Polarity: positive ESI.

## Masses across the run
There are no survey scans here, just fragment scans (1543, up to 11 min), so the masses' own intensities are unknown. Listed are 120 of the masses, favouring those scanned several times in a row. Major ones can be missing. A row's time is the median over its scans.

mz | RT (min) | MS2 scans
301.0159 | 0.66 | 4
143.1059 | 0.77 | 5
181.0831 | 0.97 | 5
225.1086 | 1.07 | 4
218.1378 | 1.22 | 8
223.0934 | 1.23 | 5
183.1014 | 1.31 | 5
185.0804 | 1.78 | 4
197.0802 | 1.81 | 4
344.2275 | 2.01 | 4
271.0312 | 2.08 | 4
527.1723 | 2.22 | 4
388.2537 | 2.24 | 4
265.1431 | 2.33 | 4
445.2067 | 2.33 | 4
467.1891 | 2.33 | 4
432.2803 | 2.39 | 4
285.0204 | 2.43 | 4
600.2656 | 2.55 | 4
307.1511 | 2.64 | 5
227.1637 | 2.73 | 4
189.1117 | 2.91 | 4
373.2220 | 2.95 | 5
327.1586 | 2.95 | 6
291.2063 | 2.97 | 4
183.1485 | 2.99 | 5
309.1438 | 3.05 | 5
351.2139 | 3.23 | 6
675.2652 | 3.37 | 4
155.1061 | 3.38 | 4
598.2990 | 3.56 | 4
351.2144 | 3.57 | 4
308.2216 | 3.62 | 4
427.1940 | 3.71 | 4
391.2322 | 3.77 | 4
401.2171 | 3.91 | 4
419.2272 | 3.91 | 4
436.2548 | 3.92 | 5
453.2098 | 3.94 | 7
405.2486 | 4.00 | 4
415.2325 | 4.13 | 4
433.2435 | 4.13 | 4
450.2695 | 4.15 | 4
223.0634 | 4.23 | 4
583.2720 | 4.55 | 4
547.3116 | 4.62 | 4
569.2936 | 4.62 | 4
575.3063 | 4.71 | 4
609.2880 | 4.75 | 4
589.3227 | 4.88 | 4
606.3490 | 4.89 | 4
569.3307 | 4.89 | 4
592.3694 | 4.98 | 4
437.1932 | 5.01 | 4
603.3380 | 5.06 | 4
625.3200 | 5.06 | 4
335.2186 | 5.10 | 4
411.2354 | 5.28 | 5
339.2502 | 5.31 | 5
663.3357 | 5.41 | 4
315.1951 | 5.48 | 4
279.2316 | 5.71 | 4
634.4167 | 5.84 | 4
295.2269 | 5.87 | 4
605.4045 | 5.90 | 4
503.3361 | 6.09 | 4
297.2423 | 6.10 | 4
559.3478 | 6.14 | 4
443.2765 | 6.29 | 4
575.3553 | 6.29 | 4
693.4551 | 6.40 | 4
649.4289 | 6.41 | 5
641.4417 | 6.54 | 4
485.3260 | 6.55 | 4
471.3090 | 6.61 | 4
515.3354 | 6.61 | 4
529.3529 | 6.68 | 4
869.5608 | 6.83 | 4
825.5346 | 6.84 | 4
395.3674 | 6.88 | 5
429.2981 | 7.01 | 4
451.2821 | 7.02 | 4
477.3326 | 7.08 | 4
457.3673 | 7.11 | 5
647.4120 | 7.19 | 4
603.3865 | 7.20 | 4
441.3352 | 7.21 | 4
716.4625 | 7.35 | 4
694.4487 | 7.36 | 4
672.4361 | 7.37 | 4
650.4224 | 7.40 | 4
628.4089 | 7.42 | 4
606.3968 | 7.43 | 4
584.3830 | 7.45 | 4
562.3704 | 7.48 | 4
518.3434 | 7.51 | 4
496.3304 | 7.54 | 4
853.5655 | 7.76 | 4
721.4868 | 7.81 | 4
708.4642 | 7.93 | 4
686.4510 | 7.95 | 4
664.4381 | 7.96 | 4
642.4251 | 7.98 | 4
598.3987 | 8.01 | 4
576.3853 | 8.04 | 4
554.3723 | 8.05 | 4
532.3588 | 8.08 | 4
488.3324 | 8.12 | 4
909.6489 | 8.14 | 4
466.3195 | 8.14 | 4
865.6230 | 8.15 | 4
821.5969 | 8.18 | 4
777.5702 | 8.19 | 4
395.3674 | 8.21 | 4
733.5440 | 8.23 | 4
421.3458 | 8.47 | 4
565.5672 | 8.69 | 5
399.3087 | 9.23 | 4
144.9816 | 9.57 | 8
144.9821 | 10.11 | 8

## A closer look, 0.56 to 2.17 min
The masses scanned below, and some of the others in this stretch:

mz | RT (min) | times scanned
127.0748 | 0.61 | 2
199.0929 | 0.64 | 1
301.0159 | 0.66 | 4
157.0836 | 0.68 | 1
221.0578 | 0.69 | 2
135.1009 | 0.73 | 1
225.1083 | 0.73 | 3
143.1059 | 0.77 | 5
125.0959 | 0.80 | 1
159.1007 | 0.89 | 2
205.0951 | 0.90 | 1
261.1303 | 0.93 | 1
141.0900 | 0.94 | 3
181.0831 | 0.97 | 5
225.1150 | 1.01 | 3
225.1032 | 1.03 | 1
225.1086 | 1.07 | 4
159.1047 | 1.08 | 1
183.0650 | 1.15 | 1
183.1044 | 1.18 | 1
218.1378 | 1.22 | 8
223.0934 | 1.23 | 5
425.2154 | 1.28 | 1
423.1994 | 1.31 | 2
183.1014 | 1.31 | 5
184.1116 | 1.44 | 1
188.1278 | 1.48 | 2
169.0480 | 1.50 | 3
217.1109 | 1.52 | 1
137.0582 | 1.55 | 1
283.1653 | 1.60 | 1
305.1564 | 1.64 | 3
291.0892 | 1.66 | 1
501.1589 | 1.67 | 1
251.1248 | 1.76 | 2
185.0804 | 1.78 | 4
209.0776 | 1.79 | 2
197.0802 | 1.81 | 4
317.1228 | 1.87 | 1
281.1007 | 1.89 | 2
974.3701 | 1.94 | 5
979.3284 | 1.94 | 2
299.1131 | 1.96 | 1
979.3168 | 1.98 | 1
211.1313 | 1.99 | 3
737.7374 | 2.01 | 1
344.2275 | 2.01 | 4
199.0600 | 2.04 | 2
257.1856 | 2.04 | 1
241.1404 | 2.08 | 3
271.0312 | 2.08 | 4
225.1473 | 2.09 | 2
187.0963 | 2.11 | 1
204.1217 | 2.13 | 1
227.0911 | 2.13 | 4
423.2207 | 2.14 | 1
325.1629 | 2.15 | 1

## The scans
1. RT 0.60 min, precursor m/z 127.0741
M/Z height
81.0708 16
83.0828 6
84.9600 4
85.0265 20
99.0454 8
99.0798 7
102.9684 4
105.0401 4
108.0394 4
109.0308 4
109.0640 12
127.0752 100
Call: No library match. Formula: undetermined. Mass differences fit H2O to 109.0640, CO to 99.0798, C3H6 to 85.0265.

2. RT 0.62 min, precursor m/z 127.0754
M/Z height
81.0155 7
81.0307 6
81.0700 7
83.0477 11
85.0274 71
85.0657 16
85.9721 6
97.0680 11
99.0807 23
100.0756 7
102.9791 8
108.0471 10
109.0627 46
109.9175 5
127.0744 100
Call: Composition C7H11O2+; not identified further. This scan alone may not settle the call.

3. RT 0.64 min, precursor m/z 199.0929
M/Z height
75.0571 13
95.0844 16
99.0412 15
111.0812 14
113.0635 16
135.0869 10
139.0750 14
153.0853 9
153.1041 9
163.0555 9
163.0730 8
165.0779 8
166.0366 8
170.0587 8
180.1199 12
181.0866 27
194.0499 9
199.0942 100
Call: Best ion formula, uncertain: C8H16NaO4+. This scan alone may not settle the call.

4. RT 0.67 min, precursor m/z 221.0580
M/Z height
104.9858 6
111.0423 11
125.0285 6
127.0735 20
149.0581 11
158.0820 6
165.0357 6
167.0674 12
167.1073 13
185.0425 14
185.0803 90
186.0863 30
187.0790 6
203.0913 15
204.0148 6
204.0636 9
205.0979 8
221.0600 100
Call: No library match. Formula: undetermined. Mass differences fit HCl to 185.0803.

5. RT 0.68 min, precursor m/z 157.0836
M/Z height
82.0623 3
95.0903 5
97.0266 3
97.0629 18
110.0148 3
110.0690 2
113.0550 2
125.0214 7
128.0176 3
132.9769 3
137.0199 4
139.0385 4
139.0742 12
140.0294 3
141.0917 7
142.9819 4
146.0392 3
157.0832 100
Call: Composition C6H14NaO3+; not identified further. This ion alone may not settle the call.

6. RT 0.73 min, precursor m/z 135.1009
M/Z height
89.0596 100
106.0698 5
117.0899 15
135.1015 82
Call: C6H15O3+; most likely C6H14O3 as [M+H]+. No structure assigned.
Assigned peaks: 89.0596 C4H9O2+; 117.0899 C6H13O2+; 135.1015 C6H15O3+ (precursor)

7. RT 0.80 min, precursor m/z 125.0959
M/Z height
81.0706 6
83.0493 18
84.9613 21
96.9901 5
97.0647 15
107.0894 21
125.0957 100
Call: Composition C8H13O+; not identified further. This scan alone may not settle the call.

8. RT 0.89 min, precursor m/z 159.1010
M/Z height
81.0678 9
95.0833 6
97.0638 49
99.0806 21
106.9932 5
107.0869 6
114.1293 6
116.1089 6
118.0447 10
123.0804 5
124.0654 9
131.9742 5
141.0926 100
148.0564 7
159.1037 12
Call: Best ion formula, uncertain: C8H15O3+. This scan alone may not settle the call.

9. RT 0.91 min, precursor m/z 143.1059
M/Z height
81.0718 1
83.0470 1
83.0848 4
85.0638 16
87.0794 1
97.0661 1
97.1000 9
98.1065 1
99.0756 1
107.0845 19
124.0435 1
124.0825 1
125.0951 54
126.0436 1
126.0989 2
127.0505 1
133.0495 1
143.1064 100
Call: Best ion formula, uncertain: C8H15O2+. This scan alone may not settle the call.
Assigned peaks: 83.0848 C6H11+; 85.0638 C5H9O+; 107.0845 C8H11+; 125.0951 C8H13O+; 143.1064 C8H15O2+ (precursor)

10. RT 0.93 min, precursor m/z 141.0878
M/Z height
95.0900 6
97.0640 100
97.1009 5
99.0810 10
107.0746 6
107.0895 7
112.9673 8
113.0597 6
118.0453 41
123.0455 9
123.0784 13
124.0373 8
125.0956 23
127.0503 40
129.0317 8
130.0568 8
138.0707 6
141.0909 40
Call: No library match. Formula: undetermined.

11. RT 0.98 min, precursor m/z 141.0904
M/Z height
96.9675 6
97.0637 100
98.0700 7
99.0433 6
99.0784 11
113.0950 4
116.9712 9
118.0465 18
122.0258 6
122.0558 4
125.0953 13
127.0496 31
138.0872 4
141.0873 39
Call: Composition C8H13O2+; not identified further. This scan alone may not settle the call.
Assigned peaks: 97.0637 C6H9O+; 99.0433 C5H7O2+; 113.0950 C7H13O+

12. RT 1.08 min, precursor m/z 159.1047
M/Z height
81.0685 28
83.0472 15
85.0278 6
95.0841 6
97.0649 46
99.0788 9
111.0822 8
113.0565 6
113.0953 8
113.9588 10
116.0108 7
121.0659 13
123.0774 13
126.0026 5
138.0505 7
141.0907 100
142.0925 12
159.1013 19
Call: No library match. Formula: undetermined.

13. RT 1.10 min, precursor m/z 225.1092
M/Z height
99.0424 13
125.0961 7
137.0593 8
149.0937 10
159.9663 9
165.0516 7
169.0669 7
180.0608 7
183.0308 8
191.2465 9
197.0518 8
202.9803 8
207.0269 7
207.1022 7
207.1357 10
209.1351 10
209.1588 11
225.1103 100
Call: Best ion formula, uncertain: C10H18NaO4+. This scan alone may not settle the call.

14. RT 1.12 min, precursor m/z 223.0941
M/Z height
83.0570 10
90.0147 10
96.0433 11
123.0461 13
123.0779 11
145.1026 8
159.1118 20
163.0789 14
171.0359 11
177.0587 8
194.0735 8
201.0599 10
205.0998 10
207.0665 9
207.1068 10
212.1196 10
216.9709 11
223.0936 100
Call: Best ion formula, uncertain: C10H16NaO4+. This scan alone may not settle the call.

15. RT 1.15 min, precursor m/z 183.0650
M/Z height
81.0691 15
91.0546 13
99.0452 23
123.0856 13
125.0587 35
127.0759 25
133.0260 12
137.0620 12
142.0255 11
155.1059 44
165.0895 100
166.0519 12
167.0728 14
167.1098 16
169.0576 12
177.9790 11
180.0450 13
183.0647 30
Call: Best ion formula, uncertain: C9H11O4+.

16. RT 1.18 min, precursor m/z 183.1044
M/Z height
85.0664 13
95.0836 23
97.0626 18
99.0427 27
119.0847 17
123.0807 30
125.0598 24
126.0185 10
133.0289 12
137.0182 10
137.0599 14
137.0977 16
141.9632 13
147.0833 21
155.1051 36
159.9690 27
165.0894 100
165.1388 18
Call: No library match. Formula: undetermined. Mass differences fit 2 H2O to 147.0833, CH2O2 to 137.0977.

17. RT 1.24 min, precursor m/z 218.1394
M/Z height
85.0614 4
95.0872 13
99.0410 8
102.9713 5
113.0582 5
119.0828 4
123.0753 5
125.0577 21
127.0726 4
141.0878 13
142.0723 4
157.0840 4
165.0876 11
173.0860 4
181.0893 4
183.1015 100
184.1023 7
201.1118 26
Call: C10H20NO4+; most likely C10H16O4 as [M+NH4]+. No structure assigned. This scan alone may not settle the call.
Assigned peaks: 183.1015 C10H15O3+; 201.1118 C10H17O4+
Possible structures for C10H16O4 [M+NH4]+ (probability): 6,9-dioxo-decanoic acid, CC(=O)CCC(=O)CCCCC(=O)O: 0.16; something else: 0.84

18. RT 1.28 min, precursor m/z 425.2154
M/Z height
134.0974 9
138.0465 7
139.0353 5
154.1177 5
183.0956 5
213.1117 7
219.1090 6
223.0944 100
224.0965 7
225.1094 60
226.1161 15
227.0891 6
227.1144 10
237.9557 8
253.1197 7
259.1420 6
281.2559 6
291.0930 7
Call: Best ion formula, uncertain: C20H34NaO8+. This scan alone may not settle the call.
Assigned peaks: 213.1117 C11H17O4+; 223.0944 C10H16NaO4+; 225.1094 C10H18NaO4+; 227.0891 C9H16NaO5+

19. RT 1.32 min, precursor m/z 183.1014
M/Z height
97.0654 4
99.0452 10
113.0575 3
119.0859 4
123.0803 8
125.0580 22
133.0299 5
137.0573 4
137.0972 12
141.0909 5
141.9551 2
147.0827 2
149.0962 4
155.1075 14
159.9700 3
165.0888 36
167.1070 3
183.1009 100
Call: Composition C10H15O3+; not identified further. This scan alone may not settle the call.

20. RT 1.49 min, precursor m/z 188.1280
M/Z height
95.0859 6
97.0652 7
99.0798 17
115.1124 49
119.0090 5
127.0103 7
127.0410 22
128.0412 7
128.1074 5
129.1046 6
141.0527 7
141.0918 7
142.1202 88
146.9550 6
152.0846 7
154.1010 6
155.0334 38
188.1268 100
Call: Composition C9H18NO3+; not identified further.

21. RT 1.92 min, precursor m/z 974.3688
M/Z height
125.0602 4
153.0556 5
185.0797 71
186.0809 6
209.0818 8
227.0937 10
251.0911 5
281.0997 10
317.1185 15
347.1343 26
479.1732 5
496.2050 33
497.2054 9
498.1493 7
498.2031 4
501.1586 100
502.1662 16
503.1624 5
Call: Tentatively Kelampayoside A, COc1cc(OC2OC(COC3OCC(O)(CO)C3O)C(O)C(O)C2O)cc(OC)c1OC or a related isomer (C20H30O13, [2M+NH4]+). This ion alone may not settle the call.
Assigned peaks: 125.0602 C7H9O2+; 185.0797 C9H13O4+; 227.0937 C14H13NO2+•; 251.0911 C13H15O5+; 317.1185 C24H15N+•; 347.1343 C15H23O9+; 479.1732 C20H31O13+; 496.2050 C38H26N+; 498.1493 C36H20NO2+; 498.2031 C16H36NO16+; 501.1586 C22H29O13+; 502.1662 C32H24NO5+

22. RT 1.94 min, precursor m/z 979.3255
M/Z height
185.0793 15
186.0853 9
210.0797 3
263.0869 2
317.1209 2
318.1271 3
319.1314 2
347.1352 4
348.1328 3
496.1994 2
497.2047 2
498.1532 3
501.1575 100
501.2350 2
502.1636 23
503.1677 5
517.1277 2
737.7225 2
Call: Elutes with scan 21, and together they fit one molecule, C20H30O13, as [2M+NH4]+ there and [2M+Na]+ here. That would make the ion C40H60NaO26+.

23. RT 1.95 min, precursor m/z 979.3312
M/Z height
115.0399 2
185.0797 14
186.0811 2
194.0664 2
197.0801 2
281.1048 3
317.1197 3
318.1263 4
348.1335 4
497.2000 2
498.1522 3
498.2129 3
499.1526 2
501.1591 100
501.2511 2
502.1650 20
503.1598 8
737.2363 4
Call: Comes out with scan 21, and the two masses fit one molecule, C20H30O13, as [2M+NH4]+ there and [2M+Na]+ here. That would make the ion C40H60NaO26+.
Assigned peaks: 185.0797 C9H13O4+; 737.2363 C27H45O23+

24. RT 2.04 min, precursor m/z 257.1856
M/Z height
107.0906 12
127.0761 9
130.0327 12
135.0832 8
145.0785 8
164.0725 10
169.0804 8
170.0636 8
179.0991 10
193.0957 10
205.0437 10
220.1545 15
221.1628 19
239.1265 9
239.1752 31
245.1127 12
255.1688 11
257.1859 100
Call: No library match. Formula: undetermined. Mass differences fit H2O to 239.1752.

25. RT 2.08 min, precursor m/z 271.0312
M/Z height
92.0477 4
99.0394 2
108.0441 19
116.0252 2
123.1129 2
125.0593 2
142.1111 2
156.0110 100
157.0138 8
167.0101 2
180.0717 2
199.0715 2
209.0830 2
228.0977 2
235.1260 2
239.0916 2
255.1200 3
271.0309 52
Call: C9H10N4O2S2, seen as [M+H]+; assigned to sulfamethizole, Cc1nnc(NS(=O)(=O)c2ccc(N)cc2)s1. Likely class: Benzene and substituted derivatives.
Assigned peaks: 108.0441 C6H6NO+; 156.0110 C6H6NO2S+ from *S(=O)(=O)c1ccc(N)cc1; 271.0309 C9H11N4O2S2+ (precursor)
Possible structures for C9H10N4O2S2 [M+H]+ (probability): sulfamethizole, Cc1nnc(NS(=O)(=O)c2ccc(N)cc2)s1: 0.90; something else: 0.10

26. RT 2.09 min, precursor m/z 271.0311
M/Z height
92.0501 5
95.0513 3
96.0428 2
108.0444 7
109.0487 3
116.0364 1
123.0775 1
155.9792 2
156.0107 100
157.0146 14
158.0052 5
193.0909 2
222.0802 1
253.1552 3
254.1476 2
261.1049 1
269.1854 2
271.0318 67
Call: [M+H]+ of sulfamethizole (C9H10N4O2S2); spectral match. Cc1nnc(NS(=O)(=O)c2ccc(N)cc2)s1. Class: Benzenoids / Benzene and substituted derivatives.
Assigned peaks: 92.0501 C6H6N+ from *c1ccc(N)cc1; 108.0444 C6H6NO+; 156.0107 C6H6NO2S+ from *S(=O)(=O)c1ccc(N)cc1; 271.0318 C9H11N4O2S2+ (precursor)

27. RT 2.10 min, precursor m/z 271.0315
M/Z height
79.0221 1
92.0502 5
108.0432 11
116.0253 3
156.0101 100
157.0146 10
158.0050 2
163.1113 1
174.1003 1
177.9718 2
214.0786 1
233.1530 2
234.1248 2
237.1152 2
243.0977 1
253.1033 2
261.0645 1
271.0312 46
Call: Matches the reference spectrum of sulfamethizole. Formula C9H10N4O2S2, ion [M+H]+, structure O=S(=O)(Nc1nnc(C)s1)c1ccc(N)cc1.
Assigned peaks: 92.0502 C6H6N+ from *c1ccc(N)cc1; 156.0101 C4H4N4OS+•; 271.0312 C9H11N4O2S2+ (precursor)

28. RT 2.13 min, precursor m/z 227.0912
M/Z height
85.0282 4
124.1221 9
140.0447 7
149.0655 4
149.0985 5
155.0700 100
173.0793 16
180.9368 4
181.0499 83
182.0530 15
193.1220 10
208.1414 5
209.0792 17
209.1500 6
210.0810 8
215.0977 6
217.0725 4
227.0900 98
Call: C11H15O5+; most likely C11H14O5 as [M+H]+. No structure assigned. Likely class: Organooxygen compounds.
Assigned peaks: 85.0282 C4H5O2+; 155.0700 C8H11O3+; 181.0499 C9H9O4+; 227.0900 C11H15O5+ (precursor)
Possible structures for C11H14O5 [M+H]+ (probability): COc1cc(C(=O)CCO)cc(OC)c1O: 0.33; 3-hydroxy-1-(2-hydroxy-4,5-dimethoxyphenyl)propan-1-one, COc1cc(O)c(C(=O)CCO)cc1OC: 0.15; 3-hydroxy-1-(3-hydroxy-4,5-dimethoxyphenyl)propan-1-one, COc1cc(C(=O)CCO)cc(O)c1OC: 0.06; 3-hydroxy-1-(2-hydroxy-4,6-dimethoxyphenyl)propan-1-one, COc1cc(O)c(C(=O)CCO)c(OC)c1: 0.03; something else: 0.43

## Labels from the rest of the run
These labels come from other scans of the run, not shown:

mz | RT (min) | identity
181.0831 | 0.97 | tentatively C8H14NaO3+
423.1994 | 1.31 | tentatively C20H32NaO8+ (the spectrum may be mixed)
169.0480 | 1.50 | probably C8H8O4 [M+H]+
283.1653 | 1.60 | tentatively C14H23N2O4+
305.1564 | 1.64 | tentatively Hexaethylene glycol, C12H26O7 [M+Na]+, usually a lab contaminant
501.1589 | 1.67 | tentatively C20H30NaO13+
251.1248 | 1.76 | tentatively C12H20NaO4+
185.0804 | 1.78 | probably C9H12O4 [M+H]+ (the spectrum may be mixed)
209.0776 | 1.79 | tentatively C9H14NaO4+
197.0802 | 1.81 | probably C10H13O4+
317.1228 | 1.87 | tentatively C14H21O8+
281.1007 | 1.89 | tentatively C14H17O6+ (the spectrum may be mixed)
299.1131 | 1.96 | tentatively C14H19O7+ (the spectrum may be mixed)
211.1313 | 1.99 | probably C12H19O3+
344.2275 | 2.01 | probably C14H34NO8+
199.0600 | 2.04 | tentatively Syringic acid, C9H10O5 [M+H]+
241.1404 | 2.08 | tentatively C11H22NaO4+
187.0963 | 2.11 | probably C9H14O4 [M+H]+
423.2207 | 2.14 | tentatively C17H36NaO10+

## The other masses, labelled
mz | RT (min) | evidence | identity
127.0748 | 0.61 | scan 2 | probably C7H11O2+
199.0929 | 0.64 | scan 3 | tentatively C8H16NaO4+
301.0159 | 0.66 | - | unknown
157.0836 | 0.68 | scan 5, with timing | probably [M+Na]+ of the molecule that gives 135.1009 (C6H14O3)
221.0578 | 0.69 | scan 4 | unknown
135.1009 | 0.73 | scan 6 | probably C6H14O3 [M+H]+
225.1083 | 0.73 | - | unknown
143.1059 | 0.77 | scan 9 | tentatively C8H15O2+
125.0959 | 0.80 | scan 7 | probably C8H13O+
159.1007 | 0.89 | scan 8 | tentatively C8H15O3+
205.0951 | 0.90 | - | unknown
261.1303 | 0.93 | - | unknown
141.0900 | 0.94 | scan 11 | probably C8H13O2+
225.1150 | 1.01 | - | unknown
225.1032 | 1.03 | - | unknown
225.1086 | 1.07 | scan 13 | tentatively C10H18NaO4+
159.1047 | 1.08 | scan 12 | unknown
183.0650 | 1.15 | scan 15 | tentatively C9H11O4+
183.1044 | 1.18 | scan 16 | unknown
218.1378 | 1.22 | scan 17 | probably C10H16O4 [M+NH4]+
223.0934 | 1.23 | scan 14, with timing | probably [M+Na]+ of the molecule that gives 218.1378 (C10H16O4)
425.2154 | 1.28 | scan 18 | tentatively C20H34NaO8+
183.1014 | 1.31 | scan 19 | probably C10H15O3+
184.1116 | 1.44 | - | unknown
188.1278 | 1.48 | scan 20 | probably C9H18NO3+
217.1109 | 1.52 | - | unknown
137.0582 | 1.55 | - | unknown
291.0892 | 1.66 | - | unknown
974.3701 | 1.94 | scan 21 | tentatively Kelampayoside A or an isomer, C20H30O13 [2M+NH4]+
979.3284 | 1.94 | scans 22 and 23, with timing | probably [2M+Na]+ of the molecule that gives 974.3701 (tentatively Kelampayoside A or an isomer)
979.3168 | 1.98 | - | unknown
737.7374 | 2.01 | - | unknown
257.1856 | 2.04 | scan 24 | unknown
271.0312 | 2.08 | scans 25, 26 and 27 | sulfamethizole, C9H10N4O2S2 [M+H]+, often an added standard
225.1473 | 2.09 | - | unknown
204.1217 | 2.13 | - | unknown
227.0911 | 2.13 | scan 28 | probably C11H14O5 [M+H]+
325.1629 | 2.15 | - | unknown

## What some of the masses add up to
- At 0.73 min, 2 masses probably come from one molecule, C6H14O3: 135.1009 [M+H]+ and 157.0836 [M+Na]+.
- At 1.22 min, 2 masses probably come from one molecule, C10H16O4: 218.1378 [M+NH4]+ and 223.0934 [M+Na]+.
- At 1.94 min, 2 masses probably come from one molecule, tentatively Kelampayoside A or an isomer (C20H30O13): 974.3701 [2M+NH4]+ and 979.3284 [2M+Na]+.